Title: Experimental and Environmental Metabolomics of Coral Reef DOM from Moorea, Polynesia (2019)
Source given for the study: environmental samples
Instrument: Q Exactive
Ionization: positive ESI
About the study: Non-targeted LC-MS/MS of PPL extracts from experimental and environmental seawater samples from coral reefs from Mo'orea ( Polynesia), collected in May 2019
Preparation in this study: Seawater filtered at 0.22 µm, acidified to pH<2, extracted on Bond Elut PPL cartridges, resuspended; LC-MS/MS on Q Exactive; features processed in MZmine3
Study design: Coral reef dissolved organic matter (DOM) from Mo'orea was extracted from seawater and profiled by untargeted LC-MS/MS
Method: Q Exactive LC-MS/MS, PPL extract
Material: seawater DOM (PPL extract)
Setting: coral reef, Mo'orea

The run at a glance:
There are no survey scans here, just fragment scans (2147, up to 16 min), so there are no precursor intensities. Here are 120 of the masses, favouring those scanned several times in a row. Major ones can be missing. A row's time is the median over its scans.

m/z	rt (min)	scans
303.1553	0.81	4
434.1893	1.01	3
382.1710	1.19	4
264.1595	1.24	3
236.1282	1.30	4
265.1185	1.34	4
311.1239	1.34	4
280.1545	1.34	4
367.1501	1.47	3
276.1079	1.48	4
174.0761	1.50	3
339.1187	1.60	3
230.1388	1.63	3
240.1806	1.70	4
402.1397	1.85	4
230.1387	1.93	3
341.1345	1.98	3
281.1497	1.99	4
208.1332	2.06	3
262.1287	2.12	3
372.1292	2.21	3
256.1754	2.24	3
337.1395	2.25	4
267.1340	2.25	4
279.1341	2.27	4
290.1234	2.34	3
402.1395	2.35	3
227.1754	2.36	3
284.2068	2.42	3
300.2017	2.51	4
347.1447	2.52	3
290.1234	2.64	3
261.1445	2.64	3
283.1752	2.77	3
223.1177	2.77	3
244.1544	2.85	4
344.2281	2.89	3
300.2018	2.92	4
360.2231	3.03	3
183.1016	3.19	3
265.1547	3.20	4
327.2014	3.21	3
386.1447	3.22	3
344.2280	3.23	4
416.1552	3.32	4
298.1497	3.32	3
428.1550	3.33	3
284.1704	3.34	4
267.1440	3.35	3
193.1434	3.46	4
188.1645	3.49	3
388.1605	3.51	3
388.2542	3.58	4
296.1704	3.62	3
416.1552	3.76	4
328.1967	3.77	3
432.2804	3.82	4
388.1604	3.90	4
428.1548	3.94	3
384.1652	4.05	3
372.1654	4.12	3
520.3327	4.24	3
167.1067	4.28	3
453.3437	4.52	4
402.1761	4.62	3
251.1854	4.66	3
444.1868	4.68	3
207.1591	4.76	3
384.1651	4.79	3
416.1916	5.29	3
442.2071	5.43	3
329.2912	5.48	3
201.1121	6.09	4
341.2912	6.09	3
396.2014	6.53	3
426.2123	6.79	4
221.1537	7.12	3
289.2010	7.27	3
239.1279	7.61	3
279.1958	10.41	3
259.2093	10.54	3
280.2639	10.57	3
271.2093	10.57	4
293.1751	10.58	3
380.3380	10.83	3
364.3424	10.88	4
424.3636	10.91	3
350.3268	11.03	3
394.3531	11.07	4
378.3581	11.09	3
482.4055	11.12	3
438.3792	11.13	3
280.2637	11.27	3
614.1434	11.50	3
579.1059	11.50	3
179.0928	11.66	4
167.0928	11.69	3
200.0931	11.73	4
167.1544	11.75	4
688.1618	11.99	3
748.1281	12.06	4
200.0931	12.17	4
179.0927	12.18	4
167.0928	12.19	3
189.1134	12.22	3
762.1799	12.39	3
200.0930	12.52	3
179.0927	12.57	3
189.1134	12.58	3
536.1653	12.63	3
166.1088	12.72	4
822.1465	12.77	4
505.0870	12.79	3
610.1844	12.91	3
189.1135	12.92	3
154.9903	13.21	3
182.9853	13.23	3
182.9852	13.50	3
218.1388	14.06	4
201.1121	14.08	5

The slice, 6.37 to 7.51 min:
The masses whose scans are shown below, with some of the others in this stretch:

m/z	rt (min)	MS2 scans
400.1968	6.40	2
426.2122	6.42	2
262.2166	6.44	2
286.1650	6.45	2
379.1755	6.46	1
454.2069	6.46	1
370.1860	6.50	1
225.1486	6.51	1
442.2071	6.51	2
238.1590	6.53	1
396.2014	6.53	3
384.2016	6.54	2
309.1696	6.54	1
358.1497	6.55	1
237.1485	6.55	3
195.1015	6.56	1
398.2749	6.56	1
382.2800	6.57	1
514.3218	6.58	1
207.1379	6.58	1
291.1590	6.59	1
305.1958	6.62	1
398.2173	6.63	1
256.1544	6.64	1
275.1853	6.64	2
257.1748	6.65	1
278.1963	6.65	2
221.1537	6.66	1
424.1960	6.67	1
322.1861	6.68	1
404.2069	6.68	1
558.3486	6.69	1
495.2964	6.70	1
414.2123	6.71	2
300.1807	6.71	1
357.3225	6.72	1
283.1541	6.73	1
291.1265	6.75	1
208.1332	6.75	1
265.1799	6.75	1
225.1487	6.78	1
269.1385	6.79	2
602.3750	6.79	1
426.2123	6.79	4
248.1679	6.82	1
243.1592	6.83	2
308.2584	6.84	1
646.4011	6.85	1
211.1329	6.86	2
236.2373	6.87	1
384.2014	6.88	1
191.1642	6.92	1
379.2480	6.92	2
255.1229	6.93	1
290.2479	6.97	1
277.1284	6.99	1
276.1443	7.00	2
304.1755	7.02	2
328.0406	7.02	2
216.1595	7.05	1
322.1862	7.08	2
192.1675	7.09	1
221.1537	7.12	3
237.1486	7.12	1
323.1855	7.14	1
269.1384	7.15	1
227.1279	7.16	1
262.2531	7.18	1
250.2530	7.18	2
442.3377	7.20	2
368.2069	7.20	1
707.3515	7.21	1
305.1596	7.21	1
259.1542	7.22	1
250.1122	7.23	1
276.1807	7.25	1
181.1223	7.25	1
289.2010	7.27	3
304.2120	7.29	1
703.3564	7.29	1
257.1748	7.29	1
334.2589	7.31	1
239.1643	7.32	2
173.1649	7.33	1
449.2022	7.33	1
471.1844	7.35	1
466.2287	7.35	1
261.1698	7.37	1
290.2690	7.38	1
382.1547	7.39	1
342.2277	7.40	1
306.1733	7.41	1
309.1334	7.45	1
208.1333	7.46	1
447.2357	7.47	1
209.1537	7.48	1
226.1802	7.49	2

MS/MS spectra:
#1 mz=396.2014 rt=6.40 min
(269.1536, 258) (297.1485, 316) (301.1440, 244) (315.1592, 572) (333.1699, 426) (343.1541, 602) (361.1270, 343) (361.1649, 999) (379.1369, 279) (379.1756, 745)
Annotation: C20H30NO7+; most likely C20H26O7 as [M+NH4]+. No structure assigned. Confidence 0.98.
Fragment ions: 379.1756: C20H27O7+ loss of NH3 | 361.1649: C20H25O6+ loss of H2O + NH3 | 343.1541: C20H23O5+ loss of 2 H2O + NH3 | 333.1699: C19H25O5+ loss of CH5NO2 | 315.1592: C19H23O4+ | 301.1440: C18H21O4+ | 297.1485: C19H21O3+ | 269.1536: C18H21O2+

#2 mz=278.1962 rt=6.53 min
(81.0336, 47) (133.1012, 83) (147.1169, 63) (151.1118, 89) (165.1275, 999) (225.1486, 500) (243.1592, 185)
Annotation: C13H28NO5+; most likely C13H24O5 as [M+NH4]+. No structure assigned. Confidence 0.99.
Fragment ions: 243.1592: C13H23O4+ loss of H2O + NH3 | 225.1486: C13H21O3+ loss of 2 H2O + NH3 | 165.1275: C11H17O+ | 151.1118: C10H15O+ | 147.1169: C11H15+ | 133.1012: C10H13+ | 81.0336: C5H5O+

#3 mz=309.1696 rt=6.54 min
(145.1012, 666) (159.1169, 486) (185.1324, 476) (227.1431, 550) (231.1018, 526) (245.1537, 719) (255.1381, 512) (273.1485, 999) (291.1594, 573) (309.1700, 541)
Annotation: C17H25O5+; most likely C17H24O5 as [M+H]+. No structure assigned. Confidence 0.88.
Fragment ions: 309.1700: precursor | 291.1594: C17H23O4+ loss of H2O | 273.1485: C17H21O3+ loss of 2 H2O | 255.1381: C17H19O2+ loss of 3 H2O | 245.1537: C16H21O2+ loss of CH2O2 + H2O | 231.1018: C14H15O3+ | 227.1431: C16H19O+ | 185.1324: C14H17+ loss of C3H8O5 | 159.1169: C12H15+ loss of C5H10O5 | 145.1012: C11H13+ loss of C6H12O5

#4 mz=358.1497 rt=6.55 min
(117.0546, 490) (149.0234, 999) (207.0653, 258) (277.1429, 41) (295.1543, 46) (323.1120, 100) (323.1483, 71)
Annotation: C16H24NO8+; most likely C16H20O8 as [M+NH4]+. No structure assigned. Confidence 0.96. Likely class: Benzene and substituted derivatives.
Fragment ions: 323.1120: C16H19O7+ loss of H2O + NH3 | 207.0653: C11H11O4+ loss of C5H13NO4 | 149.0234: C8H5O3+ | 117.0546: C5H9O3+

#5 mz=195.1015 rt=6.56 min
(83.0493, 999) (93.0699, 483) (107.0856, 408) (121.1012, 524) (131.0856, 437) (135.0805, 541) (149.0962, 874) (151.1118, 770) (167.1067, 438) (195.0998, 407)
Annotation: Composition C11H15O3+; not identified further. Confidence 1.00.
Fragment ions: 195.0998: precursor | 167.1067: C10H15O2+ loss of CO | 151.1118: C10H15O+ loss of CO2 | 149.0962: C10H13O+ loss of CH2O2 | 135.0805: C9H11O+ loss of C2H4O2 | 131.0856: C10H11+ loss of CH2O2 + H2O | 121.1012: C9H13+ loss of C2H2O3 | 107.0856: C8H11+ loss of C3H4O3 | 93.0699: C7H9+ loss of C4H6O3 | 83.0493: C5H7O+ loss of C6H8O2

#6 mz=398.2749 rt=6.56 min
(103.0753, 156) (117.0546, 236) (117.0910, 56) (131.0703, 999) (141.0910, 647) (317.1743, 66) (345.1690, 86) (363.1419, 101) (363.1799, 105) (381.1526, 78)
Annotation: C18H40NO8+; most likely C18H36O8 as [M+NH4]+. No structure assigned. Confidence 0.95.
Fragment ions: 141.0910: C8H13O2+ | 131.0703: C6H11O3+ | 117.0910: C6H13O2+ | 117.0546: C5H9O3+ | 103.0753: C5H11O2+

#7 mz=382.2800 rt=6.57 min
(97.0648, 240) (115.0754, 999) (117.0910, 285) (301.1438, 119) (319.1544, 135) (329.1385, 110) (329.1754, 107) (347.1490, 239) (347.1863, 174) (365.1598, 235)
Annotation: C18H40NO7+; most likely C18H36O7 as [M+NH4]+. No structure assigned. Confidence 0.98.
Fragment ions: 117.0910: C6H13O2+ | 115.0754: C6H11O2+ | 97.0648: C6H9O+

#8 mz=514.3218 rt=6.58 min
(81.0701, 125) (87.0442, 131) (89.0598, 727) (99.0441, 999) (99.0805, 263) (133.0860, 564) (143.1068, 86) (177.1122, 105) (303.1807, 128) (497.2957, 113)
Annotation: C23H48NO11+; most likely C23H44O11 as [M+NH4]+. No structure assigned. Confidence 0.95.
Fragment ions: 497.2957: C23H45O11+ loss of NH3 | 177.1122: C8H17O4+ | 143.1068: C8H15O2+ | 133.0860: C6H13O3+ | 99.0805: C6H11O+ | 99.0441: C5H7O2+ | 89.0598: C4H9O2+ | 87.0442: C4H7O2+ | 81.0701: C6H9+

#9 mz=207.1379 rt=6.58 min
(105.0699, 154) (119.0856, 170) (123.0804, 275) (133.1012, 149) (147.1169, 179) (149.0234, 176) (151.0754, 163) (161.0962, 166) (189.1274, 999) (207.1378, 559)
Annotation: Composition C13H19O2+; not identified further. Confidence 1.00.
Fragment ions: 207.1378: precursor | 189.1274: C13H17O+ loss of H2O | 161.0962: C11H13O+ loss of C2H6O | 151.0754: C9H11O2+ loss of C4H8 | 147.1169: C11H15+ loss of C2H4O2 | 133.1012: C10H13+ loss of C3H6O2 | 123.0804: C8H11O+ loss of C5H8O | 119.0856: C9H11+ loss of C4H8O2 | 105.0699: C8H9+ loss of C5H10O2

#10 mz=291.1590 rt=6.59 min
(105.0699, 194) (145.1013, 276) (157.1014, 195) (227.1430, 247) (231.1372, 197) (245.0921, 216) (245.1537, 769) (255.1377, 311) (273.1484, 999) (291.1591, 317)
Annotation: Comes out with scan 3, and together they fit one molecule, C17H24O5, as [M+H]+ there and [M+H-H2O]+ here. So this ion is probably C17H23O4+.
Fragment ions: 291.1591: precursor | 273.1484: C17H21O3+ loss of H2O | 255.1377: C17H19O2+ loss of 2 H2O | 245.1537: C16H21O2+ loss of CH2O2 | 231.1372: C15H19O2+ loss of C2H4O2 | 227.1430: C16H19O+ loss of CH2O2 + H2O | 157.1014: C12H13+ loss of C5H10O4 | 145.1013: C11H13+ loss of C6H10O4 | 105.0699: C8H9+ loss of C9H14O4

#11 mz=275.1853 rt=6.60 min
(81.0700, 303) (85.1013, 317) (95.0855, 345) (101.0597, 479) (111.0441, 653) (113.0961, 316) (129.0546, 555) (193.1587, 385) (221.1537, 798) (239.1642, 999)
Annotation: C14H27O5+; most likely C14H26O5 as [M+H]+. No structure assigned. Confidence 0.99.
Fragment ions: 239.1642: C14H23O3+ loss of 2 H2O | 221.1537: C14H21O2+ loss of 3 H2O | 193.1587: C13H21O+ | 129.0546: C6H9O3+ loss of C8H18O2 | 113.0961: C7H13O+ loss of C7H14O4 | 111.0441: C6H7O2+ | 101.0597: C5H9O2+ loss of C9H18O3 | 95.0855: C7H11+ loss of C7H16O5 | 85.1013: C6H13+ loss of C8H14O5 | 81.0700: C6H9+ loss of C8H18O5

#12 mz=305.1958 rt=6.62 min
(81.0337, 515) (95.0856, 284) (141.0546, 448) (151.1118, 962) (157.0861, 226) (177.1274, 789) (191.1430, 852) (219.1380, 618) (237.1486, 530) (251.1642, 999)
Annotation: C15H29O6+; most likely C15H28O6 as [M+H]+. No structure assigned. Confidence 0.96.
Fragment ions: 251.1642: C15H23O3+ loss of 3 H2O | 237.1486: C14H21O3+ | 219.1380: C14H19O2+ | 191.1430: C13H19O+ | 177.1274: C12H17O+ | 157.0861: C8H13O3+ loss of C7H16O3 | 151.1118: C10H15O+ | 141.0546: C7H9O3+ | 95.0856: C7H11+ | 81.0337: C5H5O+

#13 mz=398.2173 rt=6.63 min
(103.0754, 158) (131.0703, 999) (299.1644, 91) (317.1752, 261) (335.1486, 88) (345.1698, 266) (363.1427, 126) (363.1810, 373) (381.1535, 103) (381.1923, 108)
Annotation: C20H32NO7+; most likely C20H28O7 as [M+NH4]+. No structure assigned. Confidence 0.93.
Fragment ions: 381.1923: C20H29O7+ loss of NH3 | 363.1810: C20H27O6+ loss of H2O + NH3 | 345.1698: C20H25O5+ loss of 2 H2O + NH3 | 335.1486: C18H23O6+ | 317.1752: C19H25O4+ | 299.1644: C19H23O3+ | 131.0703: C6H11O3+ | 103.0754: C5H11O2+

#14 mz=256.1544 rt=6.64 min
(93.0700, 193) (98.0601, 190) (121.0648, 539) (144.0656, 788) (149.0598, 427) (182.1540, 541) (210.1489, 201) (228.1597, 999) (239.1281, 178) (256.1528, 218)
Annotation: Composition C13H22NO4+; not identified further. Confidence 0.93.
Fragment ions: 256.1528: precursor | 239.1281: C13H19O4+ loss of NH3 | 228.1597: C12H22NO3+ loss of CO | 210.1489: C12H20NO2+ loss of CH2O2 | 182.1540: C11H20NO+ loss of C2H2O3 | 144.0656: C6H10NO3+ loss of C7H12O | 121.0648: C8H9O+ loss of C5H13NO3 | 98.0601: C5H8NO+ loss of C8H14O3 | 93.0700: C7H9+ loss of C6H13NO4

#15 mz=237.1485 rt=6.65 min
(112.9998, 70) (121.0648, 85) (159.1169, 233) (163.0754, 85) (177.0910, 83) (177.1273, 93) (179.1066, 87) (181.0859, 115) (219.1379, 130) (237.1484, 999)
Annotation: Composition C14H21O3+; not identified further. Confidence 1.00.
Fragment ions: 237.1484: precursor | 219.1379: C14H19O2+ loss of H2O | 181.0859: C10H13O3+ loss of C4H8 | 179.1066: C11H15O2+ loss of C3H6O | 177.1273: C12H17O+ loss of C2H4O2 | 177.0910: C11H13O2+ loss of C3H8O | 163.0754: C10H11O2+ loss of C4H10O | 159.1169: C12H15+ loss of C2H6O3 | 121.0648: C8H9O+ loss of C6H12O2

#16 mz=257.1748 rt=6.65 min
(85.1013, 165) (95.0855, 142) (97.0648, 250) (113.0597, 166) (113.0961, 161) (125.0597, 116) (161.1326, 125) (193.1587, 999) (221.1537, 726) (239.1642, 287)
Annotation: Elutes with scan 11, and together they fit one molecule, C14H26O5, as [M+H]+ there and [M+H-H2O]+ here. That would make the ion C14H25O4+.
Fragment ions: 239.1642: C14H23O3+ loss of H2O | 221.1537: C14H21O2+ loss of 2 H2O | 193.1587: C13H21O+ loss of CH2O2 + H2O | 161.1326: C12H17+ | 125.0597: C7H9O2+ loss of C7H16O2 | 113.0961: C7H13O+ loss of C7H12O3 | 113.0597: C6H9O2+ loss of C8H16O2 | 97.0648: C6H9O+ loss of C8H16O3 | 95.0855: C7H11+ loss of C7H14O4 | 85.1013: C6H13+ loss of C8H12O4

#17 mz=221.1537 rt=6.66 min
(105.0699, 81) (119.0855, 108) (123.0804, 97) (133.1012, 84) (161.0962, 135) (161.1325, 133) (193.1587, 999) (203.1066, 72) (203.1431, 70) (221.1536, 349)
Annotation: Composition C14H21O2+; not identified further. Confidence 1.00.
Fragment ions: 221.1536: precursor | 203.1431: C14H19O+ loss of H2O | 193.1587: C13H21O+ loss of CO | 161.1325: C12H17+ loss of C2H4O2 | 161.0962: C11H13O+ loss of C3H8O | 133.1012: C10H13+ loss of C4H8O2 | 123.0804: C8H11O+ loss of C6H10O | 119.0855: C9H11+ loss of C5H10O2 | 105.0699: C8H9+ loss of C6H12O2

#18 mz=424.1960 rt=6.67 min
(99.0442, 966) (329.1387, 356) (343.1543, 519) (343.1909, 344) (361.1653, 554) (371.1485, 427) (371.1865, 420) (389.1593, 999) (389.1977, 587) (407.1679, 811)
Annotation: C21H30NO8+; most likely C21H26O8 as [M+NH4]+. No structure assigned. Confidence 0.95.
Fragment ions: 389.1593: C21H25O7+ loss of H2O + NH3 | 371.1485: C21H23O6+ loss of 2 H2O + NH3 | 361.1653: C20H25O6+ loss of CH5NO2 | 343.1543: C20H23O5+ | 329.1387: C19H21O5+ | 99.0442: C5H7O2+

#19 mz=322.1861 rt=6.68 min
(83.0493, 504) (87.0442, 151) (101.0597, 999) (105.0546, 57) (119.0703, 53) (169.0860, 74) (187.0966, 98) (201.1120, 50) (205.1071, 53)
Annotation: Composition C14H28NO7+; not identified further. Confidence 1.00.
Fragment ions: 205.1071: C9H17O5+ loss of C5H11NO2 | 201.1120: C10H17O4+ loss of C4H11NO3 | 187.0966: C9H15O4+ loss of C5H13NO3 | 169.0860: C9H13O3+ | 119.0703: C5H11O3+ | 105.0546: C4H9O3+ | 101.0597: C5H9O2+ | 87.0442: C4H7O2+ | 83.0493: C5H7O+

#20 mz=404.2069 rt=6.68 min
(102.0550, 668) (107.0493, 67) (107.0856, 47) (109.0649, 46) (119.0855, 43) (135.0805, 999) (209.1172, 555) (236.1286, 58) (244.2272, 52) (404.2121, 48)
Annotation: C22H30NO6+; most likely C22H29NO6 as [M+H]+. No structure assigned. Confidence 0.92. Likely class: Benzene and substituted derivatives.
Fragment ions: 236.1286: C13H18NO3+ loss of C9H12O3 | 209.1172: C12H17O3+ loss of C10H13NO3 | 135.0805: C9H11O+ | 119.0855: C9H11+ | 109.0649: C7H9O+ | 107.0856: C8H11+ | 107.0493: C7H7O+ | 102.0550: C4H8NO2+

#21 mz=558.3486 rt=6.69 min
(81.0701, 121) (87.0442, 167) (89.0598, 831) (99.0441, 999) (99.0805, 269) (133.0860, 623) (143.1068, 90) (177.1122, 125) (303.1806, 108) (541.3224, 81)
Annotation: C25H52NO12+; most likely C25H48O12 as [M+NH4]+. No structure assigned. Confidence 0.99.
Fragment ions: 541.3224: C25H49O12+ loss of NH3 | 303.1806: C15H27O6+ | 177.1122: C8H17O4+ | 143.1068: C8H15O2+ | 133.0860: C6H13O3+ | 99.0805: C6H11O+ | 99.0441: C5H7O2+ | 89.0598: C4H9O2+ | 87.0442: C4H7O2+ | 81.0701: C6H9+

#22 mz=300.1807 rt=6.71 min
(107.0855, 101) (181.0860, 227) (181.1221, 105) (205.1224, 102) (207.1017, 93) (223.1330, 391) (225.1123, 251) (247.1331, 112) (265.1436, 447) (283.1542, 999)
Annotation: C15H26NO5+; most likely C15H22O5 as [M+NH4]+. No structure assigned. Confidence 0.99.
Fragment ions: 283.1542: C15H23O5+ loss of NH3 | 265.1436: C15H21O4+ loss of H2O + NH3 | 247.1331: C15H19O3+ loss of 2 H2O + NH3 | 225.1123: C12H17O4+ loss of C3H9NO | 223.1330: C13H19O3+ loss of C2H7NO2 | 207.1017: C12H15O3+ | 205.1224: C13H17O2+ | 181.1221: C11H17O2+ loss of C4H9NO3 | 181.0860: C10H13O3+ loss of C5H13NO2 | 107.0855: C8H11+ loss of C7H15NO5

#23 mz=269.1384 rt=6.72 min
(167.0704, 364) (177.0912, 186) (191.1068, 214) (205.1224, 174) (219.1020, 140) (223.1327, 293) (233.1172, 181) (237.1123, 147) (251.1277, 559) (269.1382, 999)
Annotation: Composition C14H21O5+; not identified further. Confidence 1.00.
Fragment ions: 269.1382: precursor | 251.1277: C14H19O4+ loss of H2O | 237.1123: C13H17O4+ loss of CH4O | 233.1172: C14H17O3+ loss of 2 H2O | 223.1327: C13H19O3+ loss of CH2O2 | 219.1020: C13H15O3+ | 205.1224: C13H17O2+ loss of CH2O2 + H2O | 191.1068: C12H15O2+ loss of C2H6O3 | 177.0912: C11H13O2+ loss of C3H8O3 | 167.0704: C9H11O3+ loss of C5H10O2

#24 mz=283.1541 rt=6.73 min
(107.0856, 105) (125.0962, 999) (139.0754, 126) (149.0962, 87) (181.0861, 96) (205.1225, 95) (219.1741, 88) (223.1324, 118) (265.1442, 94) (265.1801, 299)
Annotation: Comes out with scan 22, and together they fit one molecule, C15H22O5, as [M+NH4]+ there and [M+H]+ here. So this ion is probably C15H23O5+.
Fragment ions: 265.1442: C15H21O4+ loss of H2O | 223.1324: C13H19O3+ loss of C2H4O2 | 205.1225: C13H17O2+ loss of C2H6O3 | 181.0861: C10H13O3+ loss of C5H10O2 | 149.0962: C10H13O+ loss of C5H10O4 | 139.0754: C8H11O2+ loss of C7H12O3 | 125.0962: C8H13O+ loss of C7H10O4 | 107.0856: C8H11+ loss of C7H12O5

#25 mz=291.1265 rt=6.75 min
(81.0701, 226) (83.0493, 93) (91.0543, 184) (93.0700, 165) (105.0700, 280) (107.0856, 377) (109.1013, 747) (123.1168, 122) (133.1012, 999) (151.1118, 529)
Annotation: Tentative composition C13H23O5S+. Confidence 0.54.
Fragment ions: 151.1118: C10H15O+ loss of C3H8O4S | 133.1012: C10H13+ | 123.1168: C9H15+ loss of C4H8O5S | 109.1013: C8H13+ loss of C5H10O5S | 107.0856: C8H11+ loss of C5H12O5S | 105.0700: C8H9+ | 93.0700: C7H9+ loss of C6H14O5S | 91.0543: C7H7+ | 83.0493: C5H7O+ | 81.0701: C6H9+

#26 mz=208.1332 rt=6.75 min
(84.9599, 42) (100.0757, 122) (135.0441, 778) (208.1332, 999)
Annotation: Composition C12H18NO2+; not identified further. Confidence 1.00. Likely class: Benzene and substituted derivatives.
Fragment ions: 208.1332: precursor | 135.0441: C8H7O2+ loss of C4H11N | 100.0757: C5H10NO+ loss of C7H8O

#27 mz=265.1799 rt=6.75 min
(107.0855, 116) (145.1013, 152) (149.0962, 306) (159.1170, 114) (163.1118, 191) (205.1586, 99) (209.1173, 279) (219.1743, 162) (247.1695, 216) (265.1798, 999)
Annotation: Composition C16H25O3+; not identified further. Confidence 1.00.
Fragment ions: 265.1798: precursor | 247.1695: C16H23O2+ loss of H2O | 219.1743: C15H23O+ loss of CH2O2 | 209.1173: C12H17O3+ loss of C4H8 | 205.1586: C14H21O+ loss of C2H4O2 | 163.1118: C11H15O+ loss of C5H10O2 | 159.1170: C12H15+ loss of C4H10O3 | 149.0962: C10H13O+ loss of C6H12O2 | 145.1013: C11H13+ loss of C5H12O3 | 107.0855: C8H11+ loss of C8H14O3

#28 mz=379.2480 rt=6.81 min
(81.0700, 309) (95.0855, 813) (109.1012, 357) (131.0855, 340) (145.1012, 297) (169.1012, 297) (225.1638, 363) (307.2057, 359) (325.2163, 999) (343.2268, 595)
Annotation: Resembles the [M+H]+ spectrum of 16,16-dimethyl Prostaglandin E2 (CCCCC(C)(C)C(O)C=CC1C(O)CC(=O)C1CC=CCCCC(=O)O, m/z 381.2636); the precursor differs by -H2. Ion C22H35O5+, neutral C22H34O5. The scaffold is a hypothesis.
Fragment ions: 343.2268: C22H31O3+ loss of 2 H2O | 325.2163: C22H29O2+ loss of 3 H2O | 307.2057: C22H27O+ | 169.1012: C13H13+ | 145.1012: C11H13+ | 131.0855: C10H11+ | 109.1012: C8H13+ | 95.0855: C7H11+ | 81.0700: C6H9+

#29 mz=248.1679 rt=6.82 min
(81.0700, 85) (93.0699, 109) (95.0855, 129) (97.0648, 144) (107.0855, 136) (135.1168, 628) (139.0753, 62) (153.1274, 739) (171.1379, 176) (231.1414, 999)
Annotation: Composition C12H26NO2S+; not identified further. Confidence 0.98.
Fragment ions: 231.1414: C12H23O2S+ loss of NH3 | 171.1379: C10H19O2+ loss of C2H7NS | 153.1274: C10H17O+ | 135.1168: C10H15+ | 107.0855: C8H11+ | 97.0648: C6H9O+ | 95.0855: C7H11+ | 93.0699: C7H9+ | 81.0700: C6H9+

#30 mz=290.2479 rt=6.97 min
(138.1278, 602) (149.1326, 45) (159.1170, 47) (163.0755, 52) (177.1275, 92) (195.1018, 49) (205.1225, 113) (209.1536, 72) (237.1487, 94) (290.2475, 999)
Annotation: Composition C19H32NO+; not identified further. Confidence 0.90.
Fragment ions: 290.2475: precursor | 177.1275: C12H17O+ loss of C7H15N | 159.1170: C12H15+ loss of C7H17NO | 149.1326: C11H17+ loss of C8H15NO | 138.1278: C9H16N+ loss of C10H16O

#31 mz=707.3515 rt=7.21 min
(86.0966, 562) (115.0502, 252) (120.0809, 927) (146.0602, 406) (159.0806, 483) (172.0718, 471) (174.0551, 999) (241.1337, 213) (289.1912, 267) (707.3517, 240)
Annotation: C35H47N8O8+; most likely C35H46N8O8 as [M+H]+. No structure assigned. Confidence 0.97.
Fragment ions: 707.3517: precursor | 289.1912: C17H25N2O2+ | 241.1337: C15H17N2O+ | 174.0551: C10H8NO2+ | 172.0718: C6H10N3O3+ | 159.0806: C11H11O+ | 146.0602: C9H8NO+ | 120.0809: C8H10N+ | 115.0502: C4H7N2O2+ | 86.0966: C5H12N+

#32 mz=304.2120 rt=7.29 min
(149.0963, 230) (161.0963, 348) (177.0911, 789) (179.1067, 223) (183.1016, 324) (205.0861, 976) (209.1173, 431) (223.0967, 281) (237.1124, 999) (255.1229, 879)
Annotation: Tentative composition C15H30NO5+. Another ion of the same compound would help confirm this. Some main peaks are unassigned, so the spectrum may be mixed.

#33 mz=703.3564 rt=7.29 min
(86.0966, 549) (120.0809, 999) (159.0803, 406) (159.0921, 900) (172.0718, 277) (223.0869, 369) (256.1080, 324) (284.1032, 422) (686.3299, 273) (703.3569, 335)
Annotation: C36H47N8O7+; most likely C36H46N8O7 as [M+H]+. No structure assigned. Confidence 0.98. Likely class: Carboxylic acids and derivatives.
Fragment ions: 703.3569: precursor | 686.3299: C36H44N7O7+ loss of NH3 | 284.1032: C15H14N3O3+ | 256.1080: C14H14N3O2+ | 223.0869: C14H11N2O+ | 172.0718: C6H10N3O3+ | 159.0921: C10H11N2+ | 159.0803: C11H11O+ | 120.0809: C8H10N+ | 86.0966: C5H12N+

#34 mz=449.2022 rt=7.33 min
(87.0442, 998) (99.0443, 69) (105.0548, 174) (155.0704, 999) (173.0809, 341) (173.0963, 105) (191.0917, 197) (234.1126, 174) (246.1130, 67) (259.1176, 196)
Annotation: Tentatively CC(O)CC(=O)OC(C)CC(=O)OC(C)CC(=O)OC(C)CC(=O)OC(C)CC(=O)O or a related isomer (C20H32O11, [M+H]+). Confidence 0.51. Likely class: Carboxylic acids and derivatives.
Fragment ions: 259.1176: C12H19O6+ loss of C8H14O5 | 191.0917: C8H15O5+ | 173.0963: C12H13O+ | 173.0809: C8H13O4+ | 155.0704: C8H11O3+ | 105.0548: C4H9O3+ | 99.0443: C5H7O2+ | 87.0442: C4H7O2+
Ranked candidates for C20H32O11 [M+H]+: CC(O)CC(=O)OC(C)CC(=O)OC(C)CC(=O)OC(C)CC(=O)OC(C)CC(=O)O, p=31% | not listed, p=69%

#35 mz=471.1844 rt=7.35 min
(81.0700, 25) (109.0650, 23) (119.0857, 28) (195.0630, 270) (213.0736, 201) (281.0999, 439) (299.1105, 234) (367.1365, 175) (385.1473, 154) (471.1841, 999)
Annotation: Appears at about the same time as scan 34, and the two masses fit one molecule, C20H32O11, as [M+H]+ there and [M+Na]+ here. [M+Na]+ of C20H32O11, probably CC(O)CC(=O)OC(C)CC(=O)OC(C)CC(=O)OC(C)CC(=O)OC(C)CC(=O)O. Confidence 0.76. Likely class: Carboxylic acids and derivatives.
Fragment ions: 471.1841: precursor | 385.1473: C16H26NaO9+ loss of C4H6O2 | 367.1365: C16H24NaO8+ loss of C4H8O3 | 299.1105: C12H20NaO7+ loss of C8H12O4 | 281.0999: C12H18NaO6+ loss of C8H14O5 | 213.0736: C8H14NaO5+ | 195.0630: C8H12NaO4+ | 119.0857: C9H11+ | 109.0650: C7H9O+ | 81.0700: C6H9+
Ranked candidates for C20H32O11 [M+Na]+: CC(O)CC(=O)OC(C)CC(=O)OC(C)CC(=O)OC(C)CC(=O)OC(C)CC(=O)O, p=76% | not listed, p=24%

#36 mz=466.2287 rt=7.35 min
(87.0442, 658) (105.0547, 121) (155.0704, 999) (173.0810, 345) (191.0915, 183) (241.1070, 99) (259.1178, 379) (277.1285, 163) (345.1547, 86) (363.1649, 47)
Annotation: Appears at about the same time as scan 35, and the two masses fit one molecule, C20H32O11, as [M+Na]+ there and [M+NH4]+ here. [M+NH4]+ of C20H32O11, probably CC(O)CC(=O)OC(C)CC(=O)OC(C)CC(=O)OC(C)CC(=O)OC(C)CC(=O)O. Confidence 0.74. Likely class: Carboxylic acids and derivatives.
Fragment ions: 363.1649: C16H27O9+ loss of C4H9NO2 | 345.1547: C16H25O8+ loss of C4H11NO3 | 277.1285: C12H21O7+ loss of C8H15NO4 | 259.1178: C12H19O6+ | 241.1070: C12H17O5+ | 191.0915: C8H15O5+ | 173.0810: C8H13O4+ | 155.0704: C8H11O3+ | 105.0547: C4H9O3+ | 87.0442: C4H7O2+
Ranked candidates for C20H32O11 [M+NH4]+: CC(O)CC(=O)OC(C)CC(=O)OC(C)CC(=O)OC(C)CC(=O)OC(C)CC(=O)O, p=74% | not listed, p=26%

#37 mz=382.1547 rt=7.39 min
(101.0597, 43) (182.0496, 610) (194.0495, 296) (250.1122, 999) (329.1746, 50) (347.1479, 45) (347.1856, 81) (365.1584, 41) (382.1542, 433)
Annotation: Tentatively CSc1nc(NCC=C(C)C)c2ncn(C3OC(CO)C(O)C3O)c2n1 (C16H23N5O4S, [M+H]+). Confidence 0.70. Likely class: Purine nucleosides.
Fragment ions: 382.1542: precursor | 250.1122: C11H16N5S+ loss of C5H8O4 | 194.0495: C7H8N5S+ loss of C9H16O4 | 182.0496: C6H8N5S+ | 101.0597: C5H9O2+
Ranked candidates for C16H23N5O4S [M+H]+: CSc1nc(NCC=C(C)C)c2ncn(C3OC(CO)C(O)C3O)c2n1, p=70% | not listed, p=30%

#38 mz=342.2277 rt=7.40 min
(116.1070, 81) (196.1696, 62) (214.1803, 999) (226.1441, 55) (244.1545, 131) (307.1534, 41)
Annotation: Tentative composition C18H32NO5+. Confidence 0.61.
Fragment ions: 244.1545: C12H22NO4+ loss of C6H10O | 226.1441: C12H20NO3+ loss of C6H12O2 | 214.1803: C12H24NO2+ loss of C6H8O3 | 196.1696: C12H22NO+ loss of C6H10O4 | 116.1070: C6H14NO+

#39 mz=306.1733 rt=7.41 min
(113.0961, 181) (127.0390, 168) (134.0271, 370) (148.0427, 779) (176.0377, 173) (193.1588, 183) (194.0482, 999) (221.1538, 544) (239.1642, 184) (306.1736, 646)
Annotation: Level 4: C14H27NO4S | [M+H]+.
Fragment ions: 306.1736: precursor | 239.1642: C14H23O3+ | 221.1538: C14H21O2+ | 194.0482: C6H12NO4S+ loss of C8H16 | 193.1588: C13H21O+ | 176.0377: C6H10NO3S+ loss of C8H18O | 148.0427: C5H10NO2S+ loss of C9H18O2 | 134.0271: C4H8NO2S+ loss of C10H20O2 | 127.0390: C6H7O3+ | 113.0961: C7H13O+ loss of C7H15NO3S

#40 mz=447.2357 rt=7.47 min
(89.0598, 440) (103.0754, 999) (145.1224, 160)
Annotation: By mass alone: 145.1224 C8H17O2+, 103.0754 C5H11O2+, 89.0598 C4H9O2+. Ranked ion formulas (unconfirmed): C23H36NaO7+ 0.40; C18H40O10P+ 0.38.

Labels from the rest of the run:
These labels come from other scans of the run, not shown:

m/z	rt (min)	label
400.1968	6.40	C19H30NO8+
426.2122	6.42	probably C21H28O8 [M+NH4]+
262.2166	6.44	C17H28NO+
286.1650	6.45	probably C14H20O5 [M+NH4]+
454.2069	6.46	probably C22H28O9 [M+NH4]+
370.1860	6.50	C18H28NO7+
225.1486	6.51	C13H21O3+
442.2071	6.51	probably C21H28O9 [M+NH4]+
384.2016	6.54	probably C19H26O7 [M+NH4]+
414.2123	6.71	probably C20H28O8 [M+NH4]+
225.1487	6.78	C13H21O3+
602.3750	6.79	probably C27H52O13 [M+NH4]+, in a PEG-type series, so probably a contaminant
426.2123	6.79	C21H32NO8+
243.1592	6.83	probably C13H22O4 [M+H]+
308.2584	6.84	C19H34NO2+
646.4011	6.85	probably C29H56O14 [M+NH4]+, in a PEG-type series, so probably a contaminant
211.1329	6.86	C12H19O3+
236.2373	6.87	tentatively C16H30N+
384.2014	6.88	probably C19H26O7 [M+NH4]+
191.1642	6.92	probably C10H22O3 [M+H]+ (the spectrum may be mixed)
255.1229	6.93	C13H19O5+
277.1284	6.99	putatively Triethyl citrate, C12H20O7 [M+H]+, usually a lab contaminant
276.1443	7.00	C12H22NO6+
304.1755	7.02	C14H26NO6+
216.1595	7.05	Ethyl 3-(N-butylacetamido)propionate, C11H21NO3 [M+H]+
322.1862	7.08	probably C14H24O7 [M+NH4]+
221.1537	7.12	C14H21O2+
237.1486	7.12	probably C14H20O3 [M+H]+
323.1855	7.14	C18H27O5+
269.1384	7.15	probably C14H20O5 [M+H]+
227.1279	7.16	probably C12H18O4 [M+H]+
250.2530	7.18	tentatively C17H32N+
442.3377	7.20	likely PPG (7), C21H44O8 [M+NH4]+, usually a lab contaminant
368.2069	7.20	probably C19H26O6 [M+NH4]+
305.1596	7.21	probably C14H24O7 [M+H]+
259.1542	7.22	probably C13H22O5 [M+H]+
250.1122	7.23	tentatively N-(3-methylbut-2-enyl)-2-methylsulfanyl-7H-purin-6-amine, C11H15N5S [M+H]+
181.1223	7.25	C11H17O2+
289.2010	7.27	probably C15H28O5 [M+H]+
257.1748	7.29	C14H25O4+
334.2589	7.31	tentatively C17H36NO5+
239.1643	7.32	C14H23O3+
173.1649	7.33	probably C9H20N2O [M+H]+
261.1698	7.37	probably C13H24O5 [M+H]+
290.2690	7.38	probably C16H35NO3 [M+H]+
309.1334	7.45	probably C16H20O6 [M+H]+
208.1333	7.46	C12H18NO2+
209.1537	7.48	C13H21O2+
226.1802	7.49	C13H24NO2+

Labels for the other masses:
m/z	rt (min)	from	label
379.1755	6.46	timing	probably [M+H]+ of the molecule that gives 396.2014 (C20H26O7)
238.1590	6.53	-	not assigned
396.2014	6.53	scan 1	probably C20H26O7 [M+NH4]+
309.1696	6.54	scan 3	probably C17H24O5 [M+H]+
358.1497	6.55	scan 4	probably C16H20O8 [M+NH4]+
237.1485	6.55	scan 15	C14H21O3+
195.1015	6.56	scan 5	C11H15O3+
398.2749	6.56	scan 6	probably C18H36O8 [M+NH4]+
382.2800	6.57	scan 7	probably C18H36O7 [M+NH4]+
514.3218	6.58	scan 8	probably C23H44O11 [M+NH4]+, in a PEG-type series, so probably a contaminant
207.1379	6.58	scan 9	C13H19O2+
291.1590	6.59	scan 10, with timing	probably [M+H-H2O]+ of the molecule that gives 309.1696 (C17H24O5)
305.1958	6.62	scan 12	probably C15H28O6 [M+H]+
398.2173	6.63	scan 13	probably C20H28O7 [M+NH4]+
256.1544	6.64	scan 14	C13H22NO4+
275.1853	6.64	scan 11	probably C14H26O5 [M+H]+
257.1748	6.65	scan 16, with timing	probably [M+H-H2O]+ of the molecule that gives 275.1853 (C14H26O5)
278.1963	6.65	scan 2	probably C13H24O5 [M+NH4]+
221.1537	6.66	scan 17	C14H21O2+
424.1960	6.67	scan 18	probably C21H26O8 [M+NH4]+
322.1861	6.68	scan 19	C14H28NO7+
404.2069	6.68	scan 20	probably C22H29NO6 [M+H]+
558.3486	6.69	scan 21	probably C25H48O12 [M+NH4]+, in a PEG-type series, so probably a contaminant
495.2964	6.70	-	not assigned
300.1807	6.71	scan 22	probably C15H22O5 [M+NH4]+
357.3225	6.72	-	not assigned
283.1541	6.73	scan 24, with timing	probably [M+H]+ of the molecule that gives 300.1807 (C15H22O5)
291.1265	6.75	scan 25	tentatively C13H23O5S+
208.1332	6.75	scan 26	C12H18NO2+
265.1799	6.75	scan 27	C16H25O3+
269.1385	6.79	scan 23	C14H21O5+
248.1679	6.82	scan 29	C12H26NO2S+
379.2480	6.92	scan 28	probably C22H34O5 [M+H]+
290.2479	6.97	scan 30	C19H32NO+
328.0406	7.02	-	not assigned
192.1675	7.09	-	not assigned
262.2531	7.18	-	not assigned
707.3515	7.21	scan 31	probably C35H46N8O8 [M+H]+
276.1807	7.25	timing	probably [M+NH4]+ of the molecule that gives 259.1542 (C13H22O5)
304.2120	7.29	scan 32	tentatively C15H30NO5+ (the spectrum may be mixed)
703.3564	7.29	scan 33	probably C36H46N8O7 [M+H]+
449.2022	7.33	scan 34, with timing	probably [M+H]+ of the molecule that gives 466.2287 (C20H32O11)
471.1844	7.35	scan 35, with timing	probably [M+Na]+ of the molecule that gives 466.2287 (C20H32O11)
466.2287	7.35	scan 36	likely CC(O)CC(=O)OC(C)CC(=O)OC(C)CC(=O)OC(C)CC(=O)OC(C)CC(=O)O, C20H32O11 [M+NH4]+
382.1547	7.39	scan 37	tentatively CSc1nc(NCC=C(C)C)c2ncn(C3OC(CO)C(O)C3O)c2n1, C16H23N5O4S [M+H]+
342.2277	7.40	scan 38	tentatively C18H32NO5+
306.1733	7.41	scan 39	probably C14H27NO4S [M+H]+
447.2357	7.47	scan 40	not assigned

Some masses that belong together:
- At 6.53 min, 2 masses probably come from one molecule, C20H26O7: 396.2014 [M+NH4]+ and 379.1755 [M+H]+.
- At 6.54 min, 2 masses probably come from one molecule, C17H24O5: 309.1696 [M+H]+ and 291.1590 [M+H-H2O]+.
- At 6.64 min, 2 masses probably come from one molecule, C14H26O5: 275.1853 [M+H]+ and 257.1748 [M+H-H2O]+.
- At 6.71 min, 2 masses probably come from one molecule, C15H22O5: 300.1807 [M+NH4]+ and 283.1541 [M+H]+.
- At 7.22 min, 2 masses probably come from one molecule, C13H22O5: 259.1542 [M+H]+ and 276.1807 [M+NH4]+.
- At 7.35 min, 3 masses probably come from one molecule, likely CC(O)CC(=O)OC(C)CC(=O)OC(C)CC(=O)OC(C)CC(=O)OC(C)CC(=O)O (C20H32O11): 466.2287 [M+NH4]+, 449.2022 [M+H]+ and 471.1844 [M+Na]+.